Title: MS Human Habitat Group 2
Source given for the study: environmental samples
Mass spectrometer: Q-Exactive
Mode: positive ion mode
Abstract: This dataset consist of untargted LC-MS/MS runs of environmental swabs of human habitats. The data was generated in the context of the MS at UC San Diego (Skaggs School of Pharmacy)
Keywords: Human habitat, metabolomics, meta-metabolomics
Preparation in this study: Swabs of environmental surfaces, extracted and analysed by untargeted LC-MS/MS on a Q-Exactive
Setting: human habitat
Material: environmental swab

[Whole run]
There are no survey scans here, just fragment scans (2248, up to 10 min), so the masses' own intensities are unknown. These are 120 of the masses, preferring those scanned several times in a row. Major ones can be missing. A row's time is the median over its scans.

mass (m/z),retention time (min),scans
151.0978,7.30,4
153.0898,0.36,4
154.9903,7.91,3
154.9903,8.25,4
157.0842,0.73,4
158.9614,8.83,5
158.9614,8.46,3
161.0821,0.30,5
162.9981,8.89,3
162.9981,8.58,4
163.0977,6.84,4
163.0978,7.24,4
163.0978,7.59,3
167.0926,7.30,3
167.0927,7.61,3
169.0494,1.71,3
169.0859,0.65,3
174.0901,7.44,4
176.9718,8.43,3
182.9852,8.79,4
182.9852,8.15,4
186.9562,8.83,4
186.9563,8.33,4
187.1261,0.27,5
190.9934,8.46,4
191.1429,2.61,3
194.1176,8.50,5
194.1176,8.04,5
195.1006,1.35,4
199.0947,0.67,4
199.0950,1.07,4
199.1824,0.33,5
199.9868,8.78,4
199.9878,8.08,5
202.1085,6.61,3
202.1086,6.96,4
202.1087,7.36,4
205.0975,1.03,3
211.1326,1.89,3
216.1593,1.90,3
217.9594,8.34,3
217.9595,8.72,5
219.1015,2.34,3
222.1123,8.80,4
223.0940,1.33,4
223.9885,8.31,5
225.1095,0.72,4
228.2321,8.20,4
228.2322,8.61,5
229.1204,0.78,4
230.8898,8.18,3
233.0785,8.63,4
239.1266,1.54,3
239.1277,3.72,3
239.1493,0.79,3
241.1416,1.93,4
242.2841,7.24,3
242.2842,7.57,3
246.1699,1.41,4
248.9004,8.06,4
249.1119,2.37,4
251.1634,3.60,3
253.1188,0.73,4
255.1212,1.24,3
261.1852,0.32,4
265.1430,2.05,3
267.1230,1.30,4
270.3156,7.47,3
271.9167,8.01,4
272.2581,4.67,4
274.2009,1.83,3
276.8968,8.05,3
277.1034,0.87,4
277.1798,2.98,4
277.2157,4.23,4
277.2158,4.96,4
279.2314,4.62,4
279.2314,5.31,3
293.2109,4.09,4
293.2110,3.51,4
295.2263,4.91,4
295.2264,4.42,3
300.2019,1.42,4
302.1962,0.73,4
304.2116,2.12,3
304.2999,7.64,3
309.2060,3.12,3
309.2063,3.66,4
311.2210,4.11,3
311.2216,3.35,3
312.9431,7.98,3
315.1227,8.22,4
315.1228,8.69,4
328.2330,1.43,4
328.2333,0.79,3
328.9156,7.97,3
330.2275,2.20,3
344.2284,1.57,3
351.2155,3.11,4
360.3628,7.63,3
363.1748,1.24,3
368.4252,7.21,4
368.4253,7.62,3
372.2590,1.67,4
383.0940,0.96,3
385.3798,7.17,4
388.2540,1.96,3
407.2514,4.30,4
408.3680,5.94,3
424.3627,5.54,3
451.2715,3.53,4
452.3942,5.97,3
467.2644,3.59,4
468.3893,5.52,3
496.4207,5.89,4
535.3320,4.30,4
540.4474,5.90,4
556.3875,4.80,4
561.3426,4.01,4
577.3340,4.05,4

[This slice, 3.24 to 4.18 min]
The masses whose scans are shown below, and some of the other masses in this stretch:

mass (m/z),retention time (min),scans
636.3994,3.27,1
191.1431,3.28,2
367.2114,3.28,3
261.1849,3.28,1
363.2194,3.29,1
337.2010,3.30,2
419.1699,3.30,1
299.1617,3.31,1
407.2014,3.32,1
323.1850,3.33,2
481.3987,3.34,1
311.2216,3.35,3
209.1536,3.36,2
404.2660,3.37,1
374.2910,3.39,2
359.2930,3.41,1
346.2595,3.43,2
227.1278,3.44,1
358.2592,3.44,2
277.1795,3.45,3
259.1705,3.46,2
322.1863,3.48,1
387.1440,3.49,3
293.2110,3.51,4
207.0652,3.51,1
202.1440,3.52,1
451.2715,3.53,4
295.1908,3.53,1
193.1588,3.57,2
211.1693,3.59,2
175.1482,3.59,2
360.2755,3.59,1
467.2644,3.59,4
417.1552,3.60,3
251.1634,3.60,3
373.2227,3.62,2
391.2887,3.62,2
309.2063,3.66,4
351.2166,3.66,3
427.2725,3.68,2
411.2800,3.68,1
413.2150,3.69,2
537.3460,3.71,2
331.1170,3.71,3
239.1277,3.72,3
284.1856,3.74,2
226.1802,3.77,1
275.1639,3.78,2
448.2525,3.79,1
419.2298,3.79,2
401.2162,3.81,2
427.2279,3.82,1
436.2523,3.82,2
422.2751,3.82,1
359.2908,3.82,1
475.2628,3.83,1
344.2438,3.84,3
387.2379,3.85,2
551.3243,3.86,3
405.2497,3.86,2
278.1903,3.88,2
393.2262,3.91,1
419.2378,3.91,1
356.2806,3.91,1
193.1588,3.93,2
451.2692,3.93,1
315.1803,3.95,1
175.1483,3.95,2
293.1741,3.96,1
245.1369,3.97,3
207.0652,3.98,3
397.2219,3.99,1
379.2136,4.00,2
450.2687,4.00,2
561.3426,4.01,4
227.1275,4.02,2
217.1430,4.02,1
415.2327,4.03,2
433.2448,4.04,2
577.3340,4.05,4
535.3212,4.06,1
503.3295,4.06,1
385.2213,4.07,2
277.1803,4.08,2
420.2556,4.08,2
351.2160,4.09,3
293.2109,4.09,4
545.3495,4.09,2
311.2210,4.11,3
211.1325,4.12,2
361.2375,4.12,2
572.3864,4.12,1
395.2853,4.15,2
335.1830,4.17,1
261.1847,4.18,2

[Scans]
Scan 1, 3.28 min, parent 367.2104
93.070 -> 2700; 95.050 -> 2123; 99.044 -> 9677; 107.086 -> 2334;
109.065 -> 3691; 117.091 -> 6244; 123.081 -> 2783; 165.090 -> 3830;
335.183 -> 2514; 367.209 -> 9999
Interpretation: Ranked ion formulas (unconfirmed): C20H31O6+, score 0.89. Assuming C20H31O6+: fragment formulas: 165.090 C10H13O2+, 117.091 C6H13O2+, 109.065 C7H9O+, 107.086 C8H11+, 99.044 C5H7O2+, 95.050 C6H7O+, 93.070 C7H9+. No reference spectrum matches. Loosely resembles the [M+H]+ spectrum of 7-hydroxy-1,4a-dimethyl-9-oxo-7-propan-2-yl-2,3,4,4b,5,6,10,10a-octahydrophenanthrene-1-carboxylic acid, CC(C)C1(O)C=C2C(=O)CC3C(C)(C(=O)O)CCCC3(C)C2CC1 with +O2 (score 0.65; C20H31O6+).

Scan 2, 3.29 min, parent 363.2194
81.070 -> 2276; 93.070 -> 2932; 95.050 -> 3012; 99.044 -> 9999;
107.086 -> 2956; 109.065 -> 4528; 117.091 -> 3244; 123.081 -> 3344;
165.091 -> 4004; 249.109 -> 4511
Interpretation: By mass alone: 117.091 C6H13O2+, 109.065 C7H9O+, 107.086 C8H11+, 99.044 C5H7O2+, 95.050 C6H7O+, 93.070 C7H9+, 81.070 C6H9+. No confident formula. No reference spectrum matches.

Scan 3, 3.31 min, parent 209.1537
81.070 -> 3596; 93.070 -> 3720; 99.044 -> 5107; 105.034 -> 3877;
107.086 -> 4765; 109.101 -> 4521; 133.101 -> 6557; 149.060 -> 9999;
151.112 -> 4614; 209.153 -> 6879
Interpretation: Likely formula C13H20O2 ([M+H]+, ion C13H21O2+). Estimated probability 0.84.
Structure candidates for C13H20O2 [M+H]+, most likely first: CC(=O)C=CC12OC1(C)CCCC2(C)C (0.05); hydroxy-beta-ionone, CC(=O)C=CC1=C(C)CC(O)CC1(C)C (0.05); something else (0.90)
Annotated peaks: 81.070 = C6H9+; 93.070 = C7H9+; 99.044 = C5H7O2+; 105.034 = C7H5O+; 107.086 = C8H11+; 109.101 = C8H13+; 151.112 = C10H15O+ (loss of C3H6O); 209.153 = C13H21O2+ (precursor)

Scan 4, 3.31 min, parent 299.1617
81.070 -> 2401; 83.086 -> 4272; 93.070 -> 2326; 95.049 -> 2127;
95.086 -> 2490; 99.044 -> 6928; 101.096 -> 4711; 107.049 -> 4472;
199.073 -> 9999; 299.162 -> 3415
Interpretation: The ion is C17H24NaO3+. This ion alone may not settle the call. Estimated probability 0.96.
Annotated peaks: 81.070 = C6H9+; 83.086 = C6H11+; 93.070 = C7H9+; 95.049 = C6H7O+; 95.086 = C7H11+; 99.044 = C5H7O2+; 101.096 = C6H13O+; 107.049 = C7H7O+; 199.073 = C11H12NaO2+; 299.162 = C17H24NaO3+ (precursor)

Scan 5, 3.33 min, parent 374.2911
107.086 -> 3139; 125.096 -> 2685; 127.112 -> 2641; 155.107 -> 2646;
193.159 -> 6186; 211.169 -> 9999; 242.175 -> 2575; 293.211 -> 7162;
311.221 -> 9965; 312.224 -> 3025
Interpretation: By mass alone: 127.112 C8H15O+, 107.086 C8H11+. Ranked ion formulas (unconfirmed): C20H40NO5+, score 0.43. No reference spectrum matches.

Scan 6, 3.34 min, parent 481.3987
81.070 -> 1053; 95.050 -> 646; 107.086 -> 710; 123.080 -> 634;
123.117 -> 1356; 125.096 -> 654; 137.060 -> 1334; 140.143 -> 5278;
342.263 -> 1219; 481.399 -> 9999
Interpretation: Likely formula C28H52N2O4 ([M+H]+, ion C28H53N2O4+). Estimated probability 0.95.
Structure candidates for C28H52N2O4 [M+H]+, most likely first: Bis(2,2,6,6-tetramethyl-4-piperidyl)sebacate, CC1(C)CC(OC(=O)CCCCCCCCC(=O)OC2CC(C)(C)NC(C)(C)C2)CC(C)(C)N1 (0.16); CC1(C)CC(OC(=O)C(CCCCCCCC(=O)O)C2CC(C)(C)NC(C)(C)C2)CC(C)(C)N1 (0.04); bis(2,2,4,6-tetramethylpiperidin-4-yl) decanedioate, CC1CC(C)(OC(=O)CCCCCCCCC(=O)OC2(C)CC(C)NC(C)(C)C2)CC(C)(C)N1 (0.03); bis(2,2,6,6-tetramethylpiperidin-3-yl) decanedioate, CC1(C)CCC(OC(=O)CCCCCCCCC(=O)OC2CCC(C)(C)NC2(C)C)C(C)(C)N1 (0.03); something else (0.74)
Annotated peaks: 81.070 = C6H9+; 95.050 = C6H7O+; 107.086 = C8H11+; 123.117 = C9H15+; 137.060 = C8H9O2+; 140.143 = C9H18N+; 342.263 = C19H36NO4+; 481.399 = C28H53N2O4+ (precursor)

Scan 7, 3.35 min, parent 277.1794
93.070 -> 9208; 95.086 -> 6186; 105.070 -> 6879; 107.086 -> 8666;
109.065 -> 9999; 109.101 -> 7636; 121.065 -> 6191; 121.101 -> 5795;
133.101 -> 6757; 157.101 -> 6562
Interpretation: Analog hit: Eremofortin B | CC(C)=C1CC2(C)C(=CC1=O)C1OC1C(O)C2C | [M+H]+ | delta +28.0313 | +C2H4. Formula C17H24O3, [M+H]+. The scaffold is a hypothesis.
Annotated peaks: 93.070 = C7H9+; 95.086 = C7H11+; 105.070 = C8H9+; 107.086 = C8H11+; 109.065 = C7H9O+; 109.101 = C8H13+; 121.065 = C8H9O+; 157.101 = C12H13+

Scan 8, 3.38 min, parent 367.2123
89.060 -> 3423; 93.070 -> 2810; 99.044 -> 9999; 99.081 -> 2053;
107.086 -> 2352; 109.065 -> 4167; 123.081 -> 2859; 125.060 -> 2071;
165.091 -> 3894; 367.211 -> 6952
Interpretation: Tentative composition C20H31O6+. Estimated probability 0.67.
Annotated peaks: 89.060 = C4H9O2+; 93.070 = C7H9+; 99.044 = C5H7O2+; 99.081 = C6H11O+; 107.086 = C8H11+; 109.065 = C7H9O+; 125.060 = C7H9O2+; 165.091 = C10H13O2+; 367.211 = C20H31O6+ (precursor)

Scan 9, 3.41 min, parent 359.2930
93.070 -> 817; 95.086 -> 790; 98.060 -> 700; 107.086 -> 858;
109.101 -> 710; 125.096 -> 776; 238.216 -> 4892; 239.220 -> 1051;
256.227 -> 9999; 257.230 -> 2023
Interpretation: By mass alone: 109.101 C8H13+, 107.086 C8H11+, 98.060 C5H8NO+, 95.086 C7H11+, 93.070 C7H9+. No confident formula. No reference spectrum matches.

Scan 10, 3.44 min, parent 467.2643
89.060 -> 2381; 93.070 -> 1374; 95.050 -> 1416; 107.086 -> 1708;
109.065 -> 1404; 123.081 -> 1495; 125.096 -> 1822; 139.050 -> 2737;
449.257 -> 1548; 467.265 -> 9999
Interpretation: Tentative composition C25H39O8+. This scan alone may not settle the call. Estimated probability 0.72.
Annotated peaks: 89.060 = C4H9O2+; 93.070 = C7H9+; 95.050 = C6H7O+; 107.086 = C8H11+; 109.065 = C7H9O+; 467.265 = C25H39O8+ (precursor)

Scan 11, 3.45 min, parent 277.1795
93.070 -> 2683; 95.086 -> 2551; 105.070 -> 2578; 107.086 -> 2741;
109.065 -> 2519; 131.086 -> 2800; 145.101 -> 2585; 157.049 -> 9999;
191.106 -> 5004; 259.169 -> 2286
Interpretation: The ion is C17H25O3+. Estimated probability 1.00.
Annotated peaks: 93.070 = C7H9+; 95.086 = C7H11+; 105.070 = C8H9+; 107.086 = C8H11+; 109.065 = C7H9O+; 131.086 = C10H11+; 145.101 = C11H13+; 191.106 = C12H15O2+ (loss of C5H10O); 259.169 = C17H23O2+ (loss of H2O)

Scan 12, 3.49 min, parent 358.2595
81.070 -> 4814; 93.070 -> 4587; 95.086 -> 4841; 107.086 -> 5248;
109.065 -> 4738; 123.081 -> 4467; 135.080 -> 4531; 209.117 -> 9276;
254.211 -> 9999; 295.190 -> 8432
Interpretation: Tentative composition C19H36NO5+. Estimated probability 0.59.
Annotated peaks: 81.070 = C6H9+; 93.070 = C7H9+; 95.086 = C7H11+; 107.086 = C8H11+; 109.065 = C7H9O+; 254.211 = C15H28NO2+; 295.190 = C17H27O4+

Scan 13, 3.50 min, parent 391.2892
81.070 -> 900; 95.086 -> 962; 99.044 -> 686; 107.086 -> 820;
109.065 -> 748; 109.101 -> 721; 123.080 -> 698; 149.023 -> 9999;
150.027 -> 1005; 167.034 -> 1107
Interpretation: By mass alone: 109.101 C8H13+, 109.065 C7H9O+, 107.086 C8H11+, 99.044 C5H7O2+, 95.086 C7H11+, 81.070 C6H9+. No confident formula. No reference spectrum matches.

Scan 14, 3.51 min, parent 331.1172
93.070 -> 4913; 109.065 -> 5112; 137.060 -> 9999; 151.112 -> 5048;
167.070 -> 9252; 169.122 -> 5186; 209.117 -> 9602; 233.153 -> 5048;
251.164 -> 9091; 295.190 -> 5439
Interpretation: Ranked ion formulas (unconfirmed): C18H19O6+, score 0.83. Top candidate: [M+H]+ of C18H18O6. Assuming C18H19O6+: fragment formulas: 167.070 C9H11O3+, 151.112 C10H15O+, 137.060 C8H9O2+, 109.065 C7H9O+, 93.070 C7H9+. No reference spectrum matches.

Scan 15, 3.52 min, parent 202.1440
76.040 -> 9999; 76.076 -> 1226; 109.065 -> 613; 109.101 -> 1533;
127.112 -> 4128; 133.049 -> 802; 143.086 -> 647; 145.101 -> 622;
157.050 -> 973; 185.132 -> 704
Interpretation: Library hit: Capryloylglycine; C10H19NO3; [M+H]+; CCCCCCCC(=O)NCC(=O)O.
Annotated peaks: 76.040 = C2H6NO2+; 76.076 = C3H10NO+; 109.065 = C7H9O+; 109.101 = C8H13+ (loss of C2H7NO3); 127.112 = C8H15O+ (piece *C(=O)CCCCCCC)

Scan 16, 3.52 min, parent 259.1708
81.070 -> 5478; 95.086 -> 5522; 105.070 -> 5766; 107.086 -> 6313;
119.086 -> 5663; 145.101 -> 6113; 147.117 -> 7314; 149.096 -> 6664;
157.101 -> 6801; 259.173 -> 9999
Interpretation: By mass alone: 157.101 C12H13+, 147.117 C11H15+, 145.101 C11H13+, 119.086 C9H11+, 107.086 C8H11+, 105.070 C8H9+, 95.086 C7H11+, 81.070 C6H9+. No confident formula. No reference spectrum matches.

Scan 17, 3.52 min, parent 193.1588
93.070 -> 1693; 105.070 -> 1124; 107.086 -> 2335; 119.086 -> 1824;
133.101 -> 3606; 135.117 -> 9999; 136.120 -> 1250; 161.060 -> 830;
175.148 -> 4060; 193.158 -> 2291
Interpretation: Likely formula C13H20O ([M+H]+, ion C13H21O+). Estimated probability 0.80.
Structure candidates for C13H20O [M+H]+, most likely first: Ionone, CC(=O)C=CC1C(C)=CCCC1(C)C (0.10); 1-(3-methyl-6-prop-1-en-2-ylcyclohex-2-en-1-yl)propan-2-one, C=C(C)C1CCC(C)=CC1CC(C)=O (0.05); pseudoionone, CC(=O)C=CC=C(C)CCC=C(C)C (0.04); something else (0.81)
Annotated peaks: 93.070 = C7H9+; 105.070 = C8H9+ (loss of C5H12O); 107.086 = C8H11+ (loss of C5H10O); 119.086 = C9H11+ (loss of C4H10O); 135.117 = C10H15+ (loss of C3H6O); 175.148 = C13H19+ (loss of H2O); 193.158 = C13H21O+ (precursor)

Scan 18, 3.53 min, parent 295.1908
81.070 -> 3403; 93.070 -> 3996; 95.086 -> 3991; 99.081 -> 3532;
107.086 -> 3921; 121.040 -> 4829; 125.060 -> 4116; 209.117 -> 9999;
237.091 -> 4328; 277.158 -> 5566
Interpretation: Likely formula C17H26O4 ([M+H]+, ion C17H27O4+). Estimated probability 0.85.
Annotated peaks: 81.070 = C6H9+; 93.070 = C7H9+; 95.086 = C7H11+; 99.081 = C6H11O+; 107.086 = C8H11+; 125.060 = C7H9O2+; 209.117 = C12H17O3+ (loss of C5H10O)

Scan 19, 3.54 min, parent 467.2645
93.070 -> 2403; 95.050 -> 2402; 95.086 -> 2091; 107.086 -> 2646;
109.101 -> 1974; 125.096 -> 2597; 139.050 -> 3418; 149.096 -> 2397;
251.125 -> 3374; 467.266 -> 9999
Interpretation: Tentative composition C25H39O8+. This scan alone may not settle the call. Estimated probability 0.64.
Annotated peaks: 93.070 = C7H9+; 95.050 = C6H7O+; 95.086 = C7H11+; 107.086 = C8H11+; 109.101 = C8H13+; 149.096 = C10H13O+; 467.266 = C25H39O8+ (precursor)

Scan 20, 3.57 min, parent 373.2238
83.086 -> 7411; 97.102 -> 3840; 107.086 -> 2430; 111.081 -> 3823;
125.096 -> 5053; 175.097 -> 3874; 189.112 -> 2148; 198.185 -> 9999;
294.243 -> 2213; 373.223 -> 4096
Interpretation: Tentative composition C19H33O7+. This ion alone may not settle the call. Estimated probability 0.66.
Annotated peaks: 83.086 = C6H11+; 97.102 = C7H13+; 107.086 = C8H11+; 111.081 = C7H11O+; 175.097 = C8H15O4+; 189.112 = C9H17O4+; 373.223 = C19H33O7+ (precursor)

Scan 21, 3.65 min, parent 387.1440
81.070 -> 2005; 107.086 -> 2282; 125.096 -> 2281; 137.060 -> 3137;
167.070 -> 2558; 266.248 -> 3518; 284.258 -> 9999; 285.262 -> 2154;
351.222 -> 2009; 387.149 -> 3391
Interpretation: Tentative composition C21H23O7+. This scan alone may not settle the call. Estimated probability 0.73.
Annotated peaks: 81.070 = C6H9+; 107.086 = C8H11+; 137.060 = C8H9O2+; 167.070 = C9H11O3+

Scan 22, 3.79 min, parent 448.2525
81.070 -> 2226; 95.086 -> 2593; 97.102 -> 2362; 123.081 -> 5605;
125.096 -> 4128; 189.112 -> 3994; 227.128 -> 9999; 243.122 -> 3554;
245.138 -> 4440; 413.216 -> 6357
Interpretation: Tentative composition C21H38NO9+.
Annotated peaks: 81.070 = C6H9+; 95.086 = C7H11+; 97.102 = C7H13+; 189.112 = C9H17O4+; 227.128 = C12H19O4+; 243.122 = C12H19O5+; 245.138 = C12H21O5+; 413.216 = C21H33O8+ (loss of H2O + NH3)

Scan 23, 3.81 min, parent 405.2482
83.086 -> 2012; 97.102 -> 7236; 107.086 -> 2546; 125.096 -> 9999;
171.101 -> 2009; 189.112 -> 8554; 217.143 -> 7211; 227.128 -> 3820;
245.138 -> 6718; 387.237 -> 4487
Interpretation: Tentative composition C20H37O8+.
Annotated peaks: 83.086 = C6H11+; 97.102 = C7H13+; 107.086 = C8H11+; 171.101 = C9H15O3+; 189.112 = C9H17O4+; 217.143 = C11H21O4+; 227.128 = C12H19O4+; 245.138 = C12H21O5+; 387.237 = C20H35O7+ (loss of H2O)

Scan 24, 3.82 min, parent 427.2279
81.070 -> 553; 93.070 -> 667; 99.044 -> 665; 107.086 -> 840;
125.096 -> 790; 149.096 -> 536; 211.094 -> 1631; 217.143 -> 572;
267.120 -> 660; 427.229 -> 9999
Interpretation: Tentative composition C20H36NaO8+.
Annotated peaks: 81.070 = C6H9+; 93.070 = C7H9+; 99.044 = C5H7O2+; 107.086 = C8H11+; 149.096 = C10H13O+; 211.094 = C9H16NaO4+; 217.143 = C11H21O4+; 267.120 = C12H20NaO5+; 427.229 = C20H36NaO8+ (precursor)

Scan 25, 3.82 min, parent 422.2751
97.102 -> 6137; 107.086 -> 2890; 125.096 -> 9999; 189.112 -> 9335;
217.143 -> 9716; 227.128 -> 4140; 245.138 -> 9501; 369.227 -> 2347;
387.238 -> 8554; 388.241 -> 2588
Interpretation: Tentative composition C20H40NO8+.
Annotated peaks: 97.102 = C7H13+; 107.086 = C8H11+; 189.112 = C9H17O4+; 217.143 = C11H21O4+; 227.128 = C12H19O4+; 245.138 = C12H21O5+; 369.227 = C20H33O6+ (loss of 2 H2O + NH3); 387.238 = C20H35O7+ (loss of H2O + NH3)

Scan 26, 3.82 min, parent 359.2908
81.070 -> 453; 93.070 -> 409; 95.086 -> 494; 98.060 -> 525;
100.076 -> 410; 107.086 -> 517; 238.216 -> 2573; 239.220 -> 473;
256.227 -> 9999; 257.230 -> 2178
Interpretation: By mass alone: 107.086 C8H11+, 98.060 C5H8NO+. Ranked ion formulas (unconfirmed): C19H39N2O4+, score 0.33. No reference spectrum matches.

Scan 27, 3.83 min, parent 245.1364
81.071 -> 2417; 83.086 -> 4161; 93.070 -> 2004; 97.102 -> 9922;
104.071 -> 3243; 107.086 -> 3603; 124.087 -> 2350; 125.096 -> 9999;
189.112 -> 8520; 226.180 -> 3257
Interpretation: By mass alone: 124.087 C6H10N3+, 107.086 C8H11+, 93.070 C7H9+, 83.086 C6H11+, 81.071 C6H9+. No confident formula. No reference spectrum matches.

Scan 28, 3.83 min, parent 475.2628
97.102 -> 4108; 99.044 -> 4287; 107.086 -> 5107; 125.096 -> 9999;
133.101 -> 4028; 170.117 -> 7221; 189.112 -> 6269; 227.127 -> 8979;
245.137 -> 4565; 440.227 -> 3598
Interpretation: Mass differences fit H2O + NH3 to 440.227. By mass alone: 107.086 C8H11+, 99.044 C5H7O2+, 97.102 C7H13+. Ranked ion formulas (unconfirmed): C26H39N2O4S+, score 0.46; C22H39N2O9+, score 0.17. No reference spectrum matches.

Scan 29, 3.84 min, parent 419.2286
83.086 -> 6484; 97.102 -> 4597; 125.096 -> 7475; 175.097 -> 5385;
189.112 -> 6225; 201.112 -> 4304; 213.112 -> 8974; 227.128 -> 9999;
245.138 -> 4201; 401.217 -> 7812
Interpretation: Tentative composition C20H35O9+.
Annotated peaks: 83.086 = C6H11+; 97.102 = C7H13+; 175.097 = C8H15O4+; 189.112 = C9H17O4+; 201.112 = C10H17O4+; 213.112 = C11H17O4+; 227.128 = C12H19O4+; 245.138 = C12H21O5+; 401.217 = C20H33O8+ (loss of H2O)

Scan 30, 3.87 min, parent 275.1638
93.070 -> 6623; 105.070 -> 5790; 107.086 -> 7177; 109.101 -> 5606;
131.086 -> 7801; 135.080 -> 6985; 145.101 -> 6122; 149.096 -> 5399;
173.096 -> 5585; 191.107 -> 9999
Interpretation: Ranked ion formulas (unconfirmed): C17H23O3+, score 0.88. Assuming C17H23O3+: peaks explained: 191.107 C12H15O2+, 173.096 C12H13O+, 149.096 C10H13O+, 145.101 C11H13+, 131.086 C10H11+, 109.101 C8H13+, 107.086 C8H11+, 105.070 C8H9+, 93.070 C7H9+. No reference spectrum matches.

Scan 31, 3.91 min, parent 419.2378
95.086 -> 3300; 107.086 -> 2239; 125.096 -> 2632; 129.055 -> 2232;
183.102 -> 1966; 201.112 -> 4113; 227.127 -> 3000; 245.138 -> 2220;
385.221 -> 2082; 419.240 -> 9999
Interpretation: By mass alone: 129.055 C6H9O3+, 107.086 C8H11+, 95.086 C7H11+. Ranked ion formulas (unconfirmed): C19H35N2O8+, score 0.37. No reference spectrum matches. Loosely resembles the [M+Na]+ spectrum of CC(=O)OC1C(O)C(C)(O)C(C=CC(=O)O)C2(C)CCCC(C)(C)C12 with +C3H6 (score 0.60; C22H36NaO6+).

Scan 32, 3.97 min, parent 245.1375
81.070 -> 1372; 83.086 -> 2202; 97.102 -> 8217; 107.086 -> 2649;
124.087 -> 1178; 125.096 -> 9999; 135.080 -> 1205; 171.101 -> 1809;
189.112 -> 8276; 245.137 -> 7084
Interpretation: The ion is C12H21O5+. Estimated probability 0.99.
Annotated peaks: 81.070 = C6H9+; 83.086 = C6H11+; 97.102 = C7H13+; 107.086 = C8H11+; 171.101 = C9H15O3+ (loss of C3H6O2); 189.112 = C9H17O4+ (loss of C3H4O); 245.137 = C12H21O5+ (precursor)

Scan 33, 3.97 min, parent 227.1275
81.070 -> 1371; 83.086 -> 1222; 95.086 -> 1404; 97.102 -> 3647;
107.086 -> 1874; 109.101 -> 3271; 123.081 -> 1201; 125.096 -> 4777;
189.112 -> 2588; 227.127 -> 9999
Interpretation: The ion is C12H19O4+. May be an in-source fragment. Estimated probability 0.99.
Annotated peaks: 81.070 = C6H9+; 83.086 = C6H11+; 95.086 = C7H11+; 97.102 = C7H13+; 107.086 = C8H11+; 109.101 = C8H13+; 189.112 = C9H17O4+ (loss of C3H2); 227.127 = C12H19O4+ (precursor)

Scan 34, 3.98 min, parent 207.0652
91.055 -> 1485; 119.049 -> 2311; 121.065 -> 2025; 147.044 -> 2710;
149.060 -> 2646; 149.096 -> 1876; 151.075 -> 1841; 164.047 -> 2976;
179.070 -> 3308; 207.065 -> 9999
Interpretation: The ion is C11H11O4+. Estimated probability 1.00.
Annotated peaks: 91.055 = C7H7+; 119.049 = C8H7O+ (loss of C3H4O3); 121.065 = C8H9O+ (loss of C3H2O3); 147.044 = C9H7O2+ (loss of C2H4O2); 149.060 = C9H9O2+ (loss of C2H2O2); 151.075 = C9H11O2+ (loss of C2O2); 164.047 = C9H8O3+•; 179.070 = C10H11O3+ (loss of CO); 207.065 = C11H11O4+ (precursor)

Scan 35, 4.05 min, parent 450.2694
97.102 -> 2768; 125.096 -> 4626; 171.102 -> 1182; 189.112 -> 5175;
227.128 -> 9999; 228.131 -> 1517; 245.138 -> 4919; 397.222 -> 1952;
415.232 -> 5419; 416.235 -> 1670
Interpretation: Tentative composition C21H40NO9+.
Annotated peaks: 97.102 = C7H13+; 171.102 = C9H15O3+; 189.112 = C9H17O4+; 227.128 = C12H19O4+; 245.138 = C12H21O5+; 397.222 = C21H33O7+ (loss of 2 H2O + NH3); 415.232 = C21H35O8+ (loss of H2O + NH3)

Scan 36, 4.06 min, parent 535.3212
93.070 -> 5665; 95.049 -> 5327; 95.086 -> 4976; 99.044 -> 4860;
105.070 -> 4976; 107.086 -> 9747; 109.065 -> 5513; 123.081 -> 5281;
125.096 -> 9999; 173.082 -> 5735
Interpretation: By mass alone: 109.065 C7H9O+, 107.086 C8H11+, 105.070 C8H9+, 99.044 C5H7O2+, 95.086 C7H11+, 95.049 C6H7O+, 93.070 C7H9+. No confident formula. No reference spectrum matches.

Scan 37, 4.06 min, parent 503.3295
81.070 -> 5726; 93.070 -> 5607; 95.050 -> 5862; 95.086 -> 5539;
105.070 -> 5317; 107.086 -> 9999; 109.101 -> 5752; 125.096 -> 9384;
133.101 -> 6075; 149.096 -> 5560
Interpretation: By mass alone: 149.096 C10H13O+, 109.101 C8H13+, 107.086 C8H11+, 105.070 C8H9+, 95.086 C7H11+, 95.050 C6H7O+, 93.070 C7H9+, 81.070 C6H9+. Ranked ion formulas (unconfirmed): C29H47N2O3S+, score 0.32. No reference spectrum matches.

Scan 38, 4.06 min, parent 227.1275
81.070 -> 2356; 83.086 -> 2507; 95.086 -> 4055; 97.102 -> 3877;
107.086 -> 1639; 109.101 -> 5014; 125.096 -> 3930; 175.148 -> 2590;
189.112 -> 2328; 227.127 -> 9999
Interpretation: The ion is C12H19O4+. May be an in-source fragment. Estimated probability 0.99.
Annotated peaks: 81.070 = C6H9+; 83.086 = C6H11+; 95.086 = C7H11+; 97.102 = C7H13+; 107.086 = C8H11+; 109.101 = C8H13+; 189.112 = C9H17O4+ (loss of C3H2); 227.127 = C12H19O4+ (precursor)

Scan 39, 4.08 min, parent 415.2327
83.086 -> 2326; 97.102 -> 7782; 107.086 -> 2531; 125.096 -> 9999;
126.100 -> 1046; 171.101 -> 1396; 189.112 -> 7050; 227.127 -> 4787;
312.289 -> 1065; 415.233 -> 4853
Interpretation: The ion is C21H35O8+. Estimated probability 0.94.
Annotated peaks: 83.086 = C6H11+; 97.102 = C7H13+; 107.086 = C8H11+; 171.101 = C9H15O3+; 189.112 = C9H17O4+; 227.127 = C12H19O4+; 415.233 = C21H35O8+ (precursor)

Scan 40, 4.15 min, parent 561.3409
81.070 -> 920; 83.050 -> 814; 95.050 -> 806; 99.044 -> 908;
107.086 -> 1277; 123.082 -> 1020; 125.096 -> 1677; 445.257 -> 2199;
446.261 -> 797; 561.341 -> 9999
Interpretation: Likely formula C30H50O8 ([M+Na]+, ion C30H50NaO8+). Estimated probability 0.80.
Annotated peaks: 81.070 = C6H9+; 83.050 = C5H7O+; 95.050 = C6H7O+; 99.044 = C5H7O2+; 107.086 = C8H11+; 445.257 = C24H38NaO6+; 561.341 = C30H50NaO8+ (precursor)

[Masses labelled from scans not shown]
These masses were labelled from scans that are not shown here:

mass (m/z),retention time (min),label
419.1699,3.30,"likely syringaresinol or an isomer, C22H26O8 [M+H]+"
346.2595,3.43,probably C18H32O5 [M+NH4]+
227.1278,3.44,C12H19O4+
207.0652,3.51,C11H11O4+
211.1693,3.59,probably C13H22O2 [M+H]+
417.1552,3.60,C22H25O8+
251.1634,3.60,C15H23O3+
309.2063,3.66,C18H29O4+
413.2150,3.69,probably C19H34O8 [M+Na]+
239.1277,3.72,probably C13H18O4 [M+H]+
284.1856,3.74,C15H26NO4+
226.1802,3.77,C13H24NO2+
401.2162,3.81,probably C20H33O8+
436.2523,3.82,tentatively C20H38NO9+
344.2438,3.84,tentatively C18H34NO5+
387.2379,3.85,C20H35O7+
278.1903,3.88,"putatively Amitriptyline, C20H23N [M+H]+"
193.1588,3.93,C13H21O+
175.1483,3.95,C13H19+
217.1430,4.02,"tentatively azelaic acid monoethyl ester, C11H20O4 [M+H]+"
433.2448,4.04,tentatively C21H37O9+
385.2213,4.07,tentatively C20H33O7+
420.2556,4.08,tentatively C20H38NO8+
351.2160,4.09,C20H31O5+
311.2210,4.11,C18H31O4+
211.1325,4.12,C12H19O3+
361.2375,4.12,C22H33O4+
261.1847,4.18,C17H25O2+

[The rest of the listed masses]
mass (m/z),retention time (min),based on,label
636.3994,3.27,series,"likely an ethoxylated polymer, in a series with steps of C2H4O"
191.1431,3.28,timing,probably [M+H-H2O]+ of the molecule that gives 209.1536 (C13H20O2)
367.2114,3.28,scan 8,tentatively C20H31O6+
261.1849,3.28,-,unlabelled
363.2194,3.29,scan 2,unlabelled
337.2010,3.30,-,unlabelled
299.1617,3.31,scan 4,probably C17H24NaO3+
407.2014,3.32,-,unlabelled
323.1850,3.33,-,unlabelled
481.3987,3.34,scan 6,probably C28H52N2O4 [M+H]+
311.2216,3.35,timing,probably [M+H-H2O]+ of the molecule that gives 346.2595 (C18H32O5)
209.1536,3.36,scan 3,probably C13H20O2 [M+H]+
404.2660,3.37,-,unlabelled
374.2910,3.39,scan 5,unlabelled
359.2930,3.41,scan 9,unlabelled
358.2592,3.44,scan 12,tentatively C19H36NO5+
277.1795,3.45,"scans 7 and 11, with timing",probably [M+H-H2O]+ of the molecule that gives 295.1908 (C17H26O4)
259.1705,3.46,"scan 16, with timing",probably [M+H-2H2O]+ of the molecule that gives 295.1908 (C17H26O4)
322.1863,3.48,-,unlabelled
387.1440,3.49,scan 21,tentatively C21H23O7+
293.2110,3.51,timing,probably [M+H-2H2O]+ of the molecule that gives 346.2595 (C18H32O5)
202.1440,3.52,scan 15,"putatively Capryloylglycine, C10H19NO3 [M+H]+"
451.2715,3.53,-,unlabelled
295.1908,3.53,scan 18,probably C17H26O4 [M+H]+
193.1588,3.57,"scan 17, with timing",probably [M+H-H2O]+ of the molecule that gives 211.1693 (C13H22O2)
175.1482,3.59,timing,probably [M+H-2H2O]+ of the molecule that gives 211.1693 (C13H22O2)
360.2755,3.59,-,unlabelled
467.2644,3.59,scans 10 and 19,tentatively C25H39O8+
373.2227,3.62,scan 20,tentatively C19H33O7+
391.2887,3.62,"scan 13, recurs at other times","unlabelled (perhaps background, or a peak's tail)"
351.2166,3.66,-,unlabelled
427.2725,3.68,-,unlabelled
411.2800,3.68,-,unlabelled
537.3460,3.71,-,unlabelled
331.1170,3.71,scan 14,unlabelled
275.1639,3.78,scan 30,unlabelled
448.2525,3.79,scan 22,tentatively C21H38NO9+
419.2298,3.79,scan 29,tentatively C20H35O9+
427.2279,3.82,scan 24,tentatively C20H36NaO8+
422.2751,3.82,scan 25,tentatively C20H40NO8+
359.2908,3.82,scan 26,unlabelled
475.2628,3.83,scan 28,unlabelled
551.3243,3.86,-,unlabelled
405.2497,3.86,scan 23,tentatively C20H37O8+
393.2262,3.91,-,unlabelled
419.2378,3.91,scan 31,unlabelled
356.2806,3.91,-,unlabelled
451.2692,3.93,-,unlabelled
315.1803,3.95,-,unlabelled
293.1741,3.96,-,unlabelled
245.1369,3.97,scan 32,C12H21O5+
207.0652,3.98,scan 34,C11H11O4+
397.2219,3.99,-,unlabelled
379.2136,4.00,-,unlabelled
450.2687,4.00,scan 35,tentatively C21H40NO9+
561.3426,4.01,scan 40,probably C30H50O8 [M+Na]+
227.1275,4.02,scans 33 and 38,C12H19O4+
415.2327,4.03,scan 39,C21H35O8+
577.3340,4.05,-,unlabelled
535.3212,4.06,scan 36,unlabelled
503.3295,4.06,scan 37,unlabelled
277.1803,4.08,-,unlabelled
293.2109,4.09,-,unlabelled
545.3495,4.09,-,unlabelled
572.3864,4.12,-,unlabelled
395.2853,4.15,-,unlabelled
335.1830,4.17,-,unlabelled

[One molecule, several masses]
- At 3.36 min, 2 masses probably come from one molecule, C13H20O2: 209.1536 [M+H]+ and 191.1431 [M+H-H2O]+.
- At 3.43 min, 3 masses probably come from one molecule, C18H32O5: 346.2595 [M+NH4]+, 311.2216 [M+H-H2O]+ and 293.2110 [M+H-2H2O]+.
- At 3.53 min, 3 masses probably come from one molecule, C17H26O4: 295.1908 [M+H]+, 277.1795 [M+H-H2O]+ and 259.1705 [M+H-2H2O]+.
- At 3.59 min, 3 masses probably come from one molecule, C13H22O2: 211.1693 [M+H]+, 193.1588 [M+H-H2O]+ and 175.1482 [M+H-2H2O]+.